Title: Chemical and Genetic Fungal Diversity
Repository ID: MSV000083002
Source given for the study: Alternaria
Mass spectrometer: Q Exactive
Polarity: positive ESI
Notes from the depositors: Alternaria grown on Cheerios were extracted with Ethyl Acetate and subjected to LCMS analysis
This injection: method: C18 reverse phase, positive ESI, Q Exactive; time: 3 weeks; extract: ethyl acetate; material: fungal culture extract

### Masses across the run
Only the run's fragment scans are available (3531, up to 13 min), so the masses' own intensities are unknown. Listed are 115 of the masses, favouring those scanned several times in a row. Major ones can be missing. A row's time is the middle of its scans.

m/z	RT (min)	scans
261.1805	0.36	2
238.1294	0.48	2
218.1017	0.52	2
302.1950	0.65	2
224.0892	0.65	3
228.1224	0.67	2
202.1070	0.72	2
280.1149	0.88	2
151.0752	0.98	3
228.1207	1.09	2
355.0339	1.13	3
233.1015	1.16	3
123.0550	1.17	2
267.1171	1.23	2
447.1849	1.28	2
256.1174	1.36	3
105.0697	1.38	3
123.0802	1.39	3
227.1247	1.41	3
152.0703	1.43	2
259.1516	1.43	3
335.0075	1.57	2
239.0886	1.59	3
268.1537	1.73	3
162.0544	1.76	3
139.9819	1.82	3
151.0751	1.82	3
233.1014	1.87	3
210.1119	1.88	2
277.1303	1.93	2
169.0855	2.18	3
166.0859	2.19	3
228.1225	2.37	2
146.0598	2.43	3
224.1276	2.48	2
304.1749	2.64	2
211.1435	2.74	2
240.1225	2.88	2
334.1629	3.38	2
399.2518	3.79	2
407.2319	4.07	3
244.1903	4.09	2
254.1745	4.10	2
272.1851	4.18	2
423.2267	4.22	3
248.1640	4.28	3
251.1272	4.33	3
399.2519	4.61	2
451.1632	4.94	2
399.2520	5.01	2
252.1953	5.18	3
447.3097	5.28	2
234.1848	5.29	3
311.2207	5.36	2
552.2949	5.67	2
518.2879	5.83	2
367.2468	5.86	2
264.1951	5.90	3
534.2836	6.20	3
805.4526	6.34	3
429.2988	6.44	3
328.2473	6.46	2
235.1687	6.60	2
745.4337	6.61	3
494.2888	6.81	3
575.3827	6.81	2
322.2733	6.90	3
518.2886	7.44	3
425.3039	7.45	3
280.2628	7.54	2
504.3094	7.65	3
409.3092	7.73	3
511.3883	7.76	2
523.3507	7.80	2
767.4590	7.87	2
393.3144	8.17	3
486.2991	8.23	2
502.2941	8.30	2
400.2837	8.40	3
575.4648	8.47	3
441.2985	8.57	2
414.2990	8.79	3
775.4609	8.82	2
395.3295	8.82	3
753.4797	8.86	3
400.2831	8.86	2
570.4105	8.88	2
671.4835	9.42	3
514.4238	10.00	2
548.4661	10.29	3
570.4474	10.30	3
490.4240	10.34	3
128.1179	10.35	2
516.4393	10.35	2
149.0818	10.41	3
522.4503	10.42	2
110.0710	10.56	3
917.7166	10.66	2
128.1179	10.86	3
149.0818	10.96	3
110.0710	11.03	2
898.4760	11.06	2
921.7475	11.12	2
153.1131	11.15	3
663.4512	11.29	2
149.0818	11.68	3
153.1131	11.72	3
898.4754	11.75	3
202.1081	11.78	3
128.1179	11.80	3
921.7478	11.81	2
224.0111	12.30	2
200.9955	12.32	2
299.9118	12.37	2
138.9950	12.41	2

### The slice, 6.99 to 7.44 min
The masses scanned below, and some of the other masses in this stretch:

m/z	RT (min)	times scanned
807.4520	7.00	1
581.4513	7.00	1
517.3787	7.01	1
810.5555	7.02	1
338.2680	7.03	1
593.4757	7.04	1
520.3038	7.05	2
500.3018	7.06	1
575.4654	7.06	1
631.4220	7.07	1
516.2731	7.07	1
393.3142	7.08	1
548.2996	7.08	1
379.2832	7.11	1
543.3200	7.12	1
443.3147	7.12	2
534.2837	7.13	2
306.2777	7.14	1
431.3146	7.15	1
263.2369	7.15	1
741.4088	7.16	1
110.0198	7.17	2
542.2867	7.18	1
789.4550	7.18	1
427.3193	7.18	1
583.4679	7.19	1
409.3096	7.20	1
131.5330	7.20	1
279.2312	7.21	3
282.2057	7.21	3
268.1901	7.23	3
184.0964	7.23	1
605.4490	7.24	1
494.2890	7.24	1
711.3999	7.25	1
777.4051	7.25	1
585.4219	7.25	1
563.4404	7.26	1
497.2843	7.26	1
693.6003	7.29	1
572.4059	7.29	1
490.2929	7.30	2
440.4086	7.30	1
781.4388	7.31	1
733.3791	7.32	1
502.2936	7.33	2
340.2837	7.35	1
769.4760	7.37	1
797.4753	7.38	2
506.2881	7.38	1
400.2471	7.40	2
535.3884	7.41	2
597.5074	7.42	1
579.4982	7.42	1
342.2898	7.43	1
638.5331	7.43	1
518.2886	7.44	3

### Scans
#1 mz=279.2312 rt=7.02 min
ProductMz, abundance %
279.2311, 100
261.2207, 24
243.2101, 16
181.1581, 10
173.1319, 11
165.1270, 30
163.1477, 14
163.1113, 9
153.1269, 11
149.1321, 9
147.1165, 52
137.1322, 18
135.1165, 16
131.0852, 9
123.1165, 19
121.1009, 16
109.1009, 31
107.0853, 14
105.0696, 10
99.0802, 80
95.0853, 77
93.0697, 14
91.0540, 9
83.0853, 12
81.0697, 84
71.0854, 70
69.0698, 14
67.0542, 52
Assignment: Composition C18H31O2+; not identified further. Class: Fatty Acyls.
Peak assignments:
- 279.2311 precursor
- 261.2207 C18H29O+ (H2O lost)
- 243.2101 C18H27+ (2 H2O lost)
- 181.1581 C12H21O+ (C6H10O lost)
- 165.1270 C11H17O+
- 163.1477 C12H19+
- 163.1113 C11H15O+
- 153.1269 C10H17O+
- 149.1321 C11H17+
- 147.1165 C11H15+
- 137.1322 C10H17+
- 135.1165 C10H15+
- 131.0852 C10H11+
- 123.1165 C9H15+
- 121.1009 C9H13+
- 109.1009 C8H13+
- 107.0853 C8H11+
- 105.0696 C8H9+
- 99.0802 C6H11O+
- 95.0853 C7H11+
- 93.0697 C7H9+
- 91.0540 C7H7+
- 83.0853 C6H11+
- 81.0697 C6H9+
- 71.0854 C5H11+
- 69.0698 C5H9+
- 67.0542 C5H7+

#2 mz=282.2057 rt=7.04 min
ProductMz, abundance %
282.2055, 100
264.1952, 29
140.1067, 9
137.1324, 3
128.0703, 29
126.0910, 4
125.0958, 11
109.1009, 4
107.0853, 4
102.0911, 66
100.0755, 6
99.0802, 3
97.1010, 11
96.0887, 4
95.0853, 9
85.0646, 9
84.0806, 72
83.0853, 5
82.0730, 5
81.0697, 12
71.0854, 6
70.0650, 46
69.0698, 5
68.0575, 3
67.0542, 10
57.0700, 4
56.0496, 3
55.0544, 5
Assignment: Ion C16H28NO3+, likely [M+H]+ of C16H27NO3; structure open. Class: Pyrrolidines.
Chance of each structure for C16H27NO3 [M+H]+:
- 25% CC=CCCCCC(=O)C(C)C(=O)N1CCCC1CO
- 75% other
Peak assignments:
- 282.2055 precursor
- 264.1952 C16H26NO2+ (H2O lost)
- 140.1067 C8H14NO+
- 137.1324 C10H17+
- 128.0703 C6H10NO2+
- 126.0910 C7H12NO+
- 125.0958 C8H13O+
- 109.1009 C8H13+
- 107.0853 C8H11+
- 102.0911 C5H12NO+
- 100.0755 C5H10NO+
- 99.0802 C6H11O+
- 97.1010 C7H13+
- 95.0853 C7H11+
- 85.0646 C5H9O+
- 84.0806 C5H10N+
- 83.0853 C6H11+
- 81.0697 C6H9+
- 71.0854 C5H11+
- 70.0650 C4H8N+
- 69.0698 C5H9+
- 67.0542 C5H7+
- 57.0700 C4H9+
- 56.0496 C3H6N+
- 55.0544 C4H7+

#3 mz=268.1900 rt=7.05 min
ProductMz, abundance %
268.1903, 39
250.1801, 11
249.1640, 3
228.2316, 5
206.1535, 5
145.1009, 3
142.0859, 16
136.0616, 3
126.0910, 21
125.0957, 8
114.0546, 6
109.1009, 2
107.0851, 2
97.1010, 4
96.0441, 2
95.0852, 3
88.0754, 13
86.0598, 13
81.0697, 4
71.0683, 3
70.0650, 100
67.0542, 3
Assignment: Composition C15H26NO3+; not identified further.
Chance of each structure for C15H25NO3 [M+H]+:
- 8% 1-(2-hydroxypyrrolidin-1-yl)-2-methyldec-8-ene-1,3-dione, CC=CCCCCC(=O)C(C)C(=O)N1CCCC1O
- 4% CC=CC(O)CCCC1OC2CCCN2C(=O)C1C
- 88% other
Peak assignments:
- 268.1903 precursor
- 250.1801 C15H24NO2+ (H2O lost)
- 206.1535 C13H20NO+ (C2H6O2 lost)
- 142.0859 C7H12NO2+
- 126.0910 C7H12NO+
- 125.0957 C8H13O+
- 114.0546 C5H8NO2+
- 88.0754 C4H10NO+
- 86.0598 C4H8NO+
- 70.0650 C4H8N+

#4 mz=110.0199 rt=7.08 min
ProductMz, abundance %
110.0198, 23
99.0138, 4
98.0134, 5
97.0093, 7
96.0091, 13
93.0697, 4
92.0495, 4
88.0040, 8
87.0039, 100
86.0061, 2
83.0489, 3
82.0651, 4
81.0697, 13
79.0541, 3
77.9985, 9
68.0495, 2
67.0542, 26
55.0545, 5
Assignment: Likely inorganic or metal-containing ion. A better scan would help confirm this.

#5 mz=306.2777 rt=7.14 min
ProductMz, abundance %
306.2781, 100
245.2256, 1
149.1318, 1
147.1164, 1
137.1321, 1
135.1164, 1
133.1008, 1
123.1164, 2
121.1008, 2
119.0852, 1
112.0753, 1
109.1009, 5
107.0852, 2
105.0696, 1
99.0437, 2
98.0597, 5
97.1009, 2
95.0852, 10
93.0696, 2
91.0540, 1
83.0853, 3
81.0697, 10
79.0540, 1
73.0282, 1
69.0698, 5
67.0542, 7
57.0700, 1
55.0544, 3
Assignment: Best ion formula, uncertain: C20H36NO+.
Peak assignments:
- 306.2781 precursor
- 245.2256 C18H29+ (C2H7NO lost)
- 149.1318 C11H17+
- 147.1164 C11H15+
- 137.1321 C10H17+
- 135.1164 C10H15+
- 133.1008 C10H13+
- 123.1164 C9H15+
- 121.1008 C9H13+
- 119.0852 C9H11+
- 112.0753 C6H10NO+
- 109.1009 C8H13+
- 107.0852 C8H11+
- 105.0696 C8H9+
- 98.0597 C5H8NO+
- 97.1009 C7H13+
- 95.0852 C7H11+
- 93.0696 C7H9+
- 91.0540 C7H7+
- 83.0853 C6H11+
- 81.0697 C6H9+
- 79.0540 C6H7+
- 69.0698 C5H9+
- 67.0542 C5H7+
- 57.0700 C4H9+
- 55.0544 C4H7+

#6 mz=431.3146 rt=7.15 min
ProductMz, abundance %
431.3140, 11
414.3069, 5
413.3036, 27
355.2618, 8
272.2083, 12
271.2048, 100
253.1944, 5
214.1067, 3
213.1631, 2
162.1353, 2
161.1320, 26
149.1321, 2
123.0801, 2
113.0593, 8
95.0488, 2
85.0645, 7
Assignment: Composition C27H43O4+; not identified further. Class: Steroids and steroid derivatives.
Peak assignments:
- 431.3140 precursor
- 413.3036 C27H41O3+ (H2O lost)
- 355.2618 C24H35O2+ (C3H8O2 lost)
- 271.2048 C19H27O+
- 253.1944 C19H25+
- 161.1320 C12H17+
- 113.0593 C6H9O2+
- 85.0645 C5H9O+

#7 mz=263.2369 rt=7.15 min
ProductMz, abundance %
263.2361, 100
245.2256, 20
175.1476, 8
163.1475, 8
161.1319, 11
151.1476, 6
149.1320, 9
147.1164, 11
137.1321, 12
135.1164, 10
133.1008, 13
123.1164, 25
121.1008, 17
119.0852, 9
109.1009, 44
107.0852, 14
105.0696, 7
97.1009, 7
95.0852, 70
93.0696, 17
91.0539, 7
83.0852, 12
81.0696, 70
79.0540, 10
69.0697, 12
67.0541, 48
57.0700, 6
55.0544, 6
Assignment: Composition C18H31O+; not identified further. Class: Fatty Acyls.
Peak assignments:
- 263.2361 precursor
- 245.2256 C18H29+ (H2O lost)
- 175.1476 C13H19+ (C5H12O lost)
- 163.1475 C12H19+
- 161.1319 C12H17+
- 151.1476 C11H19+
- 149.1320 C11H17+
- 147.1164 C11H15+
- 137.1321 C10H17+
- 135.1164 C10H15+
- 133.1008 C10H13+
- 123.1164 C9H15+
- 121.1008 C9H13+
- 119.0852 C9H11+
- 109.1009 C8H13+
- 107.0852 C8H11+
- 105.0696 C8H9+
- 97.1009 C7H13+
- 95.0852 C7H11+
- 93.0696 C7H9+
- 91.0539 C7H7+
- 83.0852 C6H11+
- 81.0696 C6H9+
- 79.0540 C6H7+
- 69.0697 C5H9+
- 67.0541 C5H7+
- 57.0700 C4H9+
- 55.0544 C4H7+

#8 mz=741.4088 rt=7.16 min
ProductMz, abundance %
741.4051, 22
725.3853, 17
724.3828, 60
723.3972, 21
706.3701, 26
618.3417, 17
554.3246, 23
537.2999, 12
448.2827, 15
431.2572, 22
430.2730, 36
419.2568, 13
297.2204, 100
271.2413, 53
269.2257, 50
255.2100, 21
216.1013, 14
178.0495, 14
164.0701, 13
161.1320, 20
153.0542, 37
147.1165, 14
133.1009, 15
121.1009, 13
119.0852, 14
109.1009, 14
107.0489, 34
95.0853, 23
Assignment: Neutral losses: NH3 to 724.3828, H2O to 723.3972. Tentative formulas, best first: C44H57N2O8+ 0.67; C36H61N4O10S+ 0.24. The first would be C44H56N2O8 as [M+H]+. If C44H57N2O8+: assigned ions: 724.3828 C44H54NO8+, 723.3972 C44H55N2O7+, 706.3701 C44H52NO7+, 618.3417 C37H48NO7+, 554.3246 C36H44NO4+, 537.2999 C36H41O4+, 448.2827 C29H38NO3+, 431.2572 C29H35O3+, 430.2730 C29H36NO2+, 419.2568 C28H35O3+, 297.2204 C21H29O+, 271.2413 C20H31+, 269.2257 C20H29+, 255.2100 C19H27+, 216.1013 C13H14NO2+, 178.0495 C9H8NO3+, 164.0701 C9H10NO2+, 161.1320 C12H17+, 153.0542 C8H9O3+, 147.1165 C11H15+, 133.1009 C10H13+, 121.1009 C9H13+, 119.0852 C9H11+, 109.1009 C8H13+, 107.0489 C7H7O+, 95.0853 C7H11+. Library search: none.

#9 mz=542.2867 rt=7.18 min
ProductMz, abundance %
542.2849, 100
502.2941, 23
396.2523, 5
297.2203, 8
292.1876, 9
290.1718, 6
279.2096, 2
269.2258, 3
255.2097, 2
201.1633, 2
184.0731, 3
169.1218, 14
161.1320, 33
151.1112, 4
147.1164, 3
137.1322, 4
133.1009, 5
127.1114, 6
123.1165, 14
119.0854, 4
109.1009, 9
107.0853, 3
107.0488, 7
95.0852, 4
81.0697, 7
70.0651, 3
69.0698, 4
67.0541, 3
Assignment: Ion C32H41NNaO5+, likely [M+Na]+ of C32H41NO5; structure open. This ion alone may not settle the call.
Peak assignments:
- 542.2849 precursor
- 502.2941 C32H40NO4+ (HNaO lost)
- 396.2523 C25H34NO3+
- 297.2203 C21H29O+
- 292.1876 C15H27NNaO3+
- 290.1718 C15H25NNaO3+
- 279.2096 C21H27+
- 269.2258 C20H29+
- 255.2097 C19H27+
- 201.1633 C15H21+
- 169.1218 C10H17O2+
- 161.1320 C12H17+
- 151.1112 C10H15O+
- 147.1164 C11H15+
- 137.1322 C10H17+
- 133.1009 C10H13+
- 127.1114 C8H15O+
- 123.1165 C9H15+
- 119.0854 C9H11+
- 109.1009 C8H13+
- 107.0853 C8H11+
- 107.0488 C7H7O+
- 95.0852 C7H11+
- 81.0697 C6H9+
- 70.0651 C4H8N+
- 69.0698 C5H9+
- 67.0541 C5H7+

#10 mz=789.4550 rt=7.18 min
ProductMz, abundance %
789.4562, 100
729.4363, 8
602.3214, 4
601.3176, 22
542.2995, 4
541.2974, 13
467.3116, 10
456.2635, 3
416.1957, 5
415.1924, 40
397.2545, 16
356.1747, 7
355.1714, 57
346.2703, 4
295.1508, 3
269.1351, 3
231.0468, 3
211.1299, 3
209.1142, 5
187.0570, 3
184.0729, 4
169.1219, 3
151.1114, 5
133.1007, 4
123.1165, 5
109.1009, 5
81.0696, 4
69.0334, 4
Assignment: Small ions: 151.1114 C10H15O+, 133.1007 C10H13+, 123.1165 C9H15+, 109.1009 C8H13+, 81.0696 C6H9+, 69.0334 C4H5O+. No formula scored well. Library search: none.

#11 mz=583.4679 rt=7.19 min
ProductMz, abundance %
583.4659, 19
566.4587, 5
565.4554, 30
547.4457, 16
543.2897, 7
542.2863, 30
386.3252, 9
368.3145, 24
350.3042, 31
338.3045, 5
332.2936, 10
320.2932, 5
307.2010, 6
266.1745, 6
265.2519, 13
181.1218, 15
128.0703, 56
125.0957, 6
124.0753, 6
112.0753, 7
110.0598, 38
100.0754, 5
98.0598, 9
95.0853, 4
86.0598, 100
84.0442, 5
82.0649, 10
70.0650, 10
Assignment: Ion C33H63N2O6+, likely [M+H]+ of C33H62N2O6; structure open.
Peak assignments:
- 583.4659 precursor
- 565.4554 C33H61N2O5+ (H2O lost)
- 547.4457 C33H59N2O4+ (2 H2O lost)
- 386.3252 C22H44NO4+
- 368.3145 C22H42NO3+
- 350.3042 C22H40NO2+
- 338.3045 C21H40NO2+
- 332.2936 C22H38NO+
- 320.2932 C21H38NO+
- 307.2010 C17H27N2O3+
- 266.1745 C15H24NO3+
- 265.2519 C18H33O+
- 181.1218 C11H17O2+
- 128.0703 C6H10NO2+
- 125.0957 C8H13O+
- 124.0753 C7H10NO+
- 112.0753 C6H10NO+
- 110.0598 C6H8NO+
- 100.0754 C5H10NO+
- 98.0598 C5H8NO+
- 95.0853 C7H11+
- 86.0598 C4H8NO+
- 84.0442 C4H6NO+
- 82.0649 C5H8N+
- 70.0650 C4H8N+

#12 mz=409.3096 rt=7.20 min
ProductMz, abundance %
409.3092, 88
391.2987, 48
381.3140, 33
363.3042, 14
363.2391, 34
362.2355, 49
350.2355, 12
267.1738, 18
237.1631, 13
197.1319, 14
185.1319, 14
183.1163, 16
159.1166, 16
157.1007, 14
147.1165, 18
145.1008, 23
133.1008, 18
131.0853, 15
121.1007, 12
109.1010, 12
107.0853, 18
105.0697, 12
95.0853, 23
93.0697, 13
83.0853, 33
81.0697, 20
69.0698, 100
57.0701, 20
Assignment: Best ion formula, uncertain: C28H41O2+.
Peak assignments:
- 409.3092 precursor
- 391.2987 C28H39O+ (H2O lost)
- 381.3140 C27H41O+ (CO lost)
- 363.3042 C27H39+ (CH2O2 lost)
- 267.1738 C19H23O+
- 237.1631 C18H21+
- 197.1319 C15H17+
- 185.1319 C14H17+
- 183.1163 C14H15+
- 159.1166 C12H15+
- 157.1007 C12H13+
- 147.1165 C11H15+
- 145.1008 C11H13+
- 133.1008 C10H13+
- 131.0853 C10H11+
- 121.1007 C9H13+
- 109.1010 C8H13+
- 107.0853 C8H11+
- 105.0697 C8H9+
- 95.0853 C7H11+
- 93.0697 C7H9+
- 83.0853 C6H11+
- 81.0697 C6H9+
- 69.0698 C5H9+
- 57.0701 C4H9+

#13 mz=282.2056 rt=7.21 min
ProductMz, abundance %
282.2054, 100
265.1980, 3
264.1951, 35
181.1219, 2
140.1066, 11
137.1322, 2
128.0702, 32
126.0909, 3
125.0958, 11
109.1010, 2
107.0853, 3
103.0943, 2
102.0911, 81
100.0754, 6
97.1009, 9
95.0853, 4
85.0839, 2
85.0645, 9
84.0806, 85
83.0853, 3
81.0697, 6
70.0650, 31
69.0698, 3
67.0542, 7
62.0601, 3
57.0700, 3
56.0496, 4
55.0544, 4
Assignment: Ion C16H28NO3+, likely [M+H]+ of C16H27NO3; structure open. Class: Pyrrolidines.
Chance of each structure for C16H27NO3 [M+H]+:
- 25% CC=CCCCCC(=O)C(C)C(=O)N1CCCC1CO
- 75% other
Peak assignments:
- 282.2054 precursor
- 264.1951 C16H26NO2+ (H2O lost)
- 140.1066 C8H14NO+
- 128.0702 C6H10NO2+
- 125.0958 C8H13O+
- 102.0911 C5H12NO+
- 100.0754 C5H10NO+
- 97.1009 C7H13+
- 95.0853 C7H11+
- 85.0645 C5H9O+
- 84.0806 C5H10N+
- 81.0697 C6H9+
- 70.0650 C4H8N+
- 67.0542 C5H7+
- 56.0496 C3H6N+
- 55.0544 C4H7+

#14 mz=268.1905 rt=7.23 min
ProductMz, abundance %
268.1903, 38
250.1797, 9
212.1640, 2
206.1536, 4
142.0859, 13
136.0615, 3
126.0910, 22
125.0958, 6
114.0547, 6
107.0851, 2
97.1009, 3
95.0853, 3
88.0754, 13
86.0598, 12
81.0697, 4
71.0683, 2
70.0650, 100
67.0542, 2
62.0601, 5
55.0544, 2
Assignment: Composition C15H26NO3+; not identified further.
Chance of each structure for C15H25NO3 [M+H]+:
- 8% 1-(2-hydroxypyrrolidin-1-yl)-2-methyldec-8-ene-1,3-dione, CC=CCCCCC(=O)C(C)C(=O)N1CCCC1O
- 4% CC=CC(O)CCCC1OC2CCCN2C(=O)C1C
- 88% other
Peak assignments:
- 268.1903 precursor
- 250.1797 C15H24NO2+ (H2O lost)
- 142.0859 C7H12NO2+
- 126.0910 C7H12NO+
- 125.0958 C8H13O+
- 114.0547 C5H8NO2+
- 88.0754 C4H10NO+
- 86.0598 C4H8NO+
- 70.0650 C4H8N+
- 62.0601 C2H8NO+

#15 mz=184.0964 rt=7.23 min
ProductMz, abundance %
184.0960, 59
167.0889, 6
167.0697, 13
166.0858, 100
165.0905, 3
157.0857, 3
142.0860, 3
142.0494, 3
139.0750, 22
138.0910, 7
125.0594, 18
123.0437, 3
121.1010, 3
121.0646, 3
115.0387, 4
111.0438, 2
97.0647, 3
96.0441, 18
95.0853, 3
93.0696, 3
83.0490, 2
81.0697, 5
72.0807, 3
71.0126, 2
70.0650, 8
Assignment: Ion C9H14NO3+, likely [M+H]+ of C9H13NO3; structure open.
Chance of each structure for C9H13NO3 [M+H]+:
- 16% 3-Aipta, CC(=O)C1=C(O)C(C(C)C)NC1=O
- 84% other
Peak assignments:
- 184.0960 precursor
- 167.0697 C9H11O3+ (NH3 lost)
- 166.0858 C9H12NO2+ (H2O lost)
- 139.0750 C8H11O2+ (CH3NO lost)
- 138.0910 C8H12NO+ (CH2O2 lost)
- 125.0594 C7H9O2+ (C2H5NO lost)
- 96.0441 C5H6NO+ (C4H8O2 lost)
- 81.0697 C6H9+
- 70.0650 C4H8N+

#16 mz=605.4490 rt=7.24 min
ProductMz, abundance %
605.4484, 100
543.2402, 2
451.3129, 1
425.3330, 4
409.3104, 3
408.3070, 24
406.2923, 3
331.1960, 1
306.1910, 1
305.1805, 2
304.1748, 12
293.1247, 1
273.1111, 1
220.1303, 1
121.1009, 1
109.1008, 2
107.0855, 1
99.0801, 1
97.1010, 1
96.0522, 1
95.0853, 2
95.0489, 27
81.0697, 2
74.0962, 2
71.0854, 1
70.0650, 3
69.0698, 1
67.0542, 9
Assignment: Appears at about the same time as scan 11, and together they fit one molecule, C33H62N2O6, as [M+H]+ there and [M+Na]+ here. So this ion is probably C33H62N2NaO6+.
Peak assignments:
- 605.4484 precursor
- 451.3129 C23H44N2NaO5+
- 425.3330 C22H46N2NaO4+
- 408.3070 C22H43NNaO4+
- 406.2923 C22H41NNaO4+
- 306.1910 C14H28NO6+
- 304.1748 C14H26NO6+
- 273.1111 C16H17O4+
- 220.1303 C11H19NNaO2+
- 121.1009 C9H13+
- 109.1008 C8H13+
- 107.0855 C8H11+
- 97.1010 C7H13+
- 95.0853 C7H11+
- 95.0489 C6H7O+
- 81.0697 C6H9+
- 74.0962 C4H12N+
- 70.0650 C4H8N+
- 69.0698 C5H9+
- 67.0542 C5H7+

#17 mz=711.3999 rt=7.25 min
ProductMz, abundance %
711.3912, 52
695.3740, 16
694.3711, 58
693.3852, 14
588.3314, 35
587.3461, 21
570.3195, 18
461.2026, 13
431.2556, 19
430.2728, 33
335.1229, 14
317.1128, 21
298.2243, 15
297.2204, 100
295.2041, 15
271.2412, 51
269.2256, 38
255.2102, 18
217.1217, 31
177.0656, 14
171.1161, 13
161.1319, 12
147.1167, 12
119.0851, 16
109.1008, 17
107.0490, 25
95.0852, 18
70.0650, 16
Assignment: Small ions: 171.1161 C13H15+, 161.1319 C12H17+, 147.1167 C11H15+, 119.0851 C9H11+, 109.1008 C8H13+, 107.0490 C7H7O+, 95.0852 C7H11+, 70.0650 C4H8N+. Possible markers: 70.0650 (proline immonium). Tentative formulas, best first: C43H55N2O7+ 0.10. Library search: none.

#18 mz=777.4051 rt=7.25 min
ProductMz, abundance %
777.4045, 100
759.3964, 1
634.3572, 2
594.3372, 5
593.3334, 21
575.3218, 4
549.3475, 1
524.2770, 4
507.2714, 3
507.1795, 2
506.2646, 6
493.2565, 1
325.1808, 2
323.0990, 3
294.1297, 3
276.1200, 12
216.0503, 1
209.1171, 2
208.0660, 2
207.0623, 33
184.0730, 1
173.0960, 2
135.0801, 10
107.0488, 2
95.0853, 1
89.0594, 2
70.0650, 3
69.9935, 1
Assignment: Small ions: 135.0801 C9H11O+, 107.0488 C7H7O+, 89.0594 C4H9O2+, 70.0650 C4H8N+. No formula scored well. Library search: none.

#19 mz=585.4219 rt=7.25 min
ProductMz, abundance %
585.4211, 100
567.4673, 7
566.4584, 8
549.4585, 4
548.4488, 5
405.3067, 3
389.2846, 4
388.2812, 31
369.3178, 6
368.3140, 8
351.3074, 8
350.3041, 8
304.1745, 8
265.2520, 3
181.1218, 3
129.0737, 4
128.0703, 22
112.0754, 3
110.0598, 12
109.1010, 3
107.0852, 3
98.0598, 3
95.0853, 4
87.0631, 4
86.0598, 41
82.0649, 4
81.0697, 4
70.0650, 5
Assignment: Composition C33H58N2NaO5+; not identified further. This ion alone may not settle the call.
Peak assignments:
- 585.4211 precursor
- 405.3067 C22H42N2NaO3+
- 388.2812 C22H39NNaO3+
- 368.3140 C22H42NO3+
- 350.3041 C22H40NO2+
- 304.1745 C15H25N2NaO3+•
- 265.2520 C18H33O+
- 181.1218 C11H17O2+
- 128.0703 C6H10NO2+
- 112.0754 C6H10NO+
- 110.0598 C6H8NO+
- 109.1010 C8H13+
- 107.0852 C8H11+
- 98.0598 C5H8NO+
- 95.0853 C7H11+
- 86.0598 C4H8NO+
- 82.0649 C5H8N+
- 81.0697 C6H9+
- 70.0650 C4H8N+

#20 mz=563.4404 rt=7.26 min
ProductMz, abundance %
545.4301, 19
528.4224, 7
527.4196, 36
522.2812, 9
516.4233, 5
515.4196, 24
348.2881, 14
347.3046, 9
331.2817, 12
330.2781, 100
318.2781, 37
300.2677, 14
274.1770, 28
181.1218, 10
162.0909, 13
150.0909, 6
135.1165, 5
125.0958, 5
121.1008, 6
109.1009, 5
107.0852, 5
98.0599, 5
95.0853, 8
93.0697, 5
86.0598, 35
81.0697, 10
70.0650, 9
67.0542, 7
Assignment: Composition C33H59N2O5+; not identified further.
Peak assignments:
- 545.4301 C33H57N2O4+ (H2O lost)
- 527.4196 C33H55N2O3+ (2 H2O lost)
- 515.4196 C32H55N2O3+ (CH4O2 lost)
- 348.2881 C22H38NO2+
- 347.3046 C22H39N2O+
- 330.2781 C22H36NO+
- 318.2781 C21H36NO+
- 300.2677 C21H34N+
- 181.1218 C11H17O2+
- 162.0909 C10H12NO+
- 150.0909 C9H12NO+
- 135.1165 C10H15+
- 125.0958 C8H13O+
- 121.1008 C9H13+
- 109.1009 C8H13+
- 107.0852 C8H11+
- 98.0599 C5H8NO+
- 95.0853 C7H11+
- 93.0697 C7H9+
- 86.0598 C4H8NO+
- 81.0697 C6H9+
- 70.0650 C4H8N+
- 67.0542 C5H7+

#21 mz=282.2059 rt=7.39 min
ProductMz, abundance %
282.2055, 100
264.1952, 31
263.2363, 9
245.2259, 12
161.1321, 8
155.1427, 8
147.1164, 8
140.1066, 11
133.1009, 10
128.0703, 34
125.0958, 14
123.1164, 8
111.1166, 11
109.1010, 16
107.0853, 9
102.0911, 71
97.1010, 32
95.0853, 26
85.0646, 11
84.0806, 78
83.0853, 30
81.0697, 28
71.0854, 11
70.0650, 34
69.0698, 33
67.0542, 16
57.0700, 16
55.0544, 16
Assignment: Level 3: C16H27NO3 | [M+H]+ | 1-[2-(hydroxymethyl)pyrrolidin-1-yl]-2-methyldec-8-ene-1,3-dione or isomer | C1(CO)CCCN1C(=O)C(C)C(=O)CCCCC=CC. Class: Organoheterocyclic compounds > Pyrrolidines.
Peak assignments:
- 282.2055 precursor
- 264.1952 C16H26NO2+ (H2O lost)
- 155.1427 C10H19O+
- 140.1066 C8H14NO+
- 128.0703 C6H10NO2+
- 125.0958 C8H13O+
- 107.0853 C8H11+
- 102.0911 C5H12NO+
- 97.1010 C7H13+
- 95.0853 C7H11+
- 85.0646 C5H9O+
- 84.0806 C5H10N+
- 83.0853 C6H11+
- 81.0697 C6H9+
- 69.0698 C5H9+
- 67.0542 C5H7+
- 57.0700 C4H9+
- 55.0544 C4H7+

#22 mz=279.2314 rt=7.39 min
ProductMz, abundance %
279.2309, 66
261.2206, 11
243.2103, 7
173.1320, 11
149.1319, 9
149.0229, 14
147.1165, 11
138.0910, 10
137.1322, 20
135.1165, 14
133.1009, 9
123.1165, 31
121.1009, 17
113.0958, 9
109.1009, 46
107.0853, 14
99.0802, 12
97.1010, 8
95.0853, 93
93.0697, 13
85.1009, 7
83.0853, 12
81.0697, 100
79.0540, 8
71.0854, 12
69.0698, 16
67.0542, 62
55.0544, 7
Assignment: Composition C18H31O2+; not identified further. Class: Fatty Acyls.
Peak assignments:
- 279.2309 precursor
- 261.2206 C18H29O+ (H2O lost)
- 243.2103 C18H27+ (2 H2O lost)
- 149.1319 C11H17+
- 147.1165 C11H15+
- 137.1322 C10H17+
- 135.1165 C10H15+
- 133.1009 C10H13+
- 123.1165 C9H15+
- 121.1009 C9H13+
- 113.0958 C7H13O+
- 109.1009 C8H13+
- 107.0853 C8H11+
- 99.0802 C6H11O+
- 97.1010 C7H13+
- 95.0853 C7H11+
- 93.0697 C7H9+
- 85.1009 C6H13+
- 83.0853 C6H11+
- 81.0697 C6H9+
- 79.0540 C6H7+
- 71.0854 C5H11+
- 69.0698 C5H9+
- 67.0542 C5H7+
- 55.0544 C4H7+

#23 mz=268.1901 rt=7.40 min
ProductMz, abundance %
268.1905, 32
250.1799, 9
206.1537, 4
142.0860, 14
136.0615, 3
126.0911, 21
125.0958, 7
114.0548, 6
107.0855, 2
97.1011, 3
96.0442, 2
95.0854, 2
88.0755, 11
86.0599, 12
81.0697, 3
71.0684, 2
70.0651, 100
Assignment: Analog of 1-[2-(hydroxymethyl)pyrrolidin-1-yl]-2-methyldec-8-ene-1,3-dione (CC=CCCCCC(=O)C(C)C(=O)N1CCCC1CO); mass difference -14.0157, -CH2. That gives C15H25NO3 ([M+H]+). The scaffold is a hypothesis.
Peak assignments:
- 268.1905 precursor
- 250.1799 C15H24NO2+ (H2O lost)
- 126.0911 C7H12NO+
- 125.0958 C8H13O+
- 114.0548 C5H8NO2+
- 107.0855 C8H11+
- 97.1011 C7H13+
- 95.0854 C7H11+
- 88.0755 C4H10NO+
- 86.0599 C4H8NO+
- 81.0697 C6H9+
- 70.0651 C4H8N+

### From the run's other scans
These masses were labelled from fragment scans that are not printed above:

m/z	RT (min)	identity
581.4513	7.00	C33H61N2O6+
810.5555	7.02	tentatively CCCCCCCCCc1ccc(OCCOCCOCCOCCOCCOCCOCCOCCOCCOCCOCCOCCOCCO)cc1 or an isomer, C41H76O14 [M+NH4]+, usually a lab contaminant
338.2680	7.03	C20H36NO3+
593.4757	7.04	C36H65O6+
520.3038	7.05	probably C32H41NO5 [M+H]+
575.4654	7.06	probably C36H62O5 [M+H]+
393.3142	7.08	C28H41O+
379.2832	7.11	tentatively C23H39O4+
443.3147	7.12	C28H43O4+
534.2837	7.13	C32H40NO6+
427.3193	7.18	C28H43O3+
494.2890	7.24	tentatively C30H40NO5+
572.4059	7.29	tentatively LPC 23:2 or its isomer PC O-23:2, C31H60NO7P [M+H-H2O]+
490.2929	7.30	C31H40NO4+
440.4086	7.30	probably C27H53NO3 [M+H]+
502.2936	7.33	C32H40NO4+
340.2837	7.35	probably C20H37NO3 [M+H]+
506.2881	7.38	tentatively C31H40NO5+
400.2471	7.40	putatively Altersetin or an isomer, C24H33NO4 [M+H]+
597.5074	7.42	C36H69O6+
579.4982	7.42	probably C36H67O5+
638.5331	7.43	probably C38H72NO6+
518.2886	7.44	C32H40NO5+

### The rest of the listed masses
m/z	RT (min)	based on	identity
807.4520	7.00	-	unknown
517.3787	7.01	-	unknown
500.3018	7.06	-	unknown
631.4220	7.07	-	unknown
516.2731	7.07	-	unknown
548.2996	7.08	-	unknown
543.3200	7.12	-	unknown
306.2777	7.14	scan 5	tentatively C20H36NO+
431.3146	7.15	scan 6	C27H43O4+
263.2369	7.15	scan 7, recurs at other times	C18H31O+ (perhaps background, or a peak's tail)
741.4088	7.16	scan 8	unknown
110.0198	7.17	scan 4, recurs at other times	probably an inorganic or metal-containing ion (perhaps background, or a peak's tail)
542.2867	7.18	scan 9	probably C32H41NO5 [M+Na]+
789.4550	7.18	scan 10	unknown
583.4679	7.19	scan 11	probably C33H62N2O6 [M+H]+
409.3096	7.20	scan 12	tentatively C28H41O2+
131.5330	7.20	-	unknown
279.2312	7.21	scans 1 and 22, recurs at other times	C18H31O2+ (perhaps background, or a peak's tail)
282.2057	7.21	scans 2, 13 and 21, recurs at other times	tentatively 1-[2-(hydroxymethyl)pyrrolidin-1-yl]-2-methyldec-8-ene-1,3-dione or an isomer, C16H27NO3 [M+H]+ (perhaps background, or a peak's tail)
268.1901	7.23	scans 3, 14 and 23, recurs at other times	probably C15H25NO3 [M+H]+ (perhaps background, or a peak's tail)
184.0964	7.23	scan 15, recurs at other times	probably C9H13NO3 [M+H]+ (perhaps background, or a peak's tail)
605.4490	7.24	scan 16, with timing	probably [M+Na]+ of the molecule that gives 583.4679 (C33H62N2O6)
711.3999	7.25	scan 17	unknown
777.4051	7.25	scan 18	unknown
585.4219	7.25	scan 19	probably C33H58N2NaO5+
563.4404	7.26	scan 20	C33H59N2O5+
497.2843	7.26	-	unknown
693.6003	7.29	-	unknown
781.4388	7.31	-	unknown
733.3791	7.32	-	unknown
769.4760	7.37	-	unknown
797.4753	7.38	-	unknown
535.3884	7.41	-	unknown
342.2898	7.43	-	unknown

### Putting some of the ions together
- At 7.19 min, 2 masses probably come from one molecule, C33H62N2O6: 583.4679 [M+H]+ and 605.4490 [M+Na]+.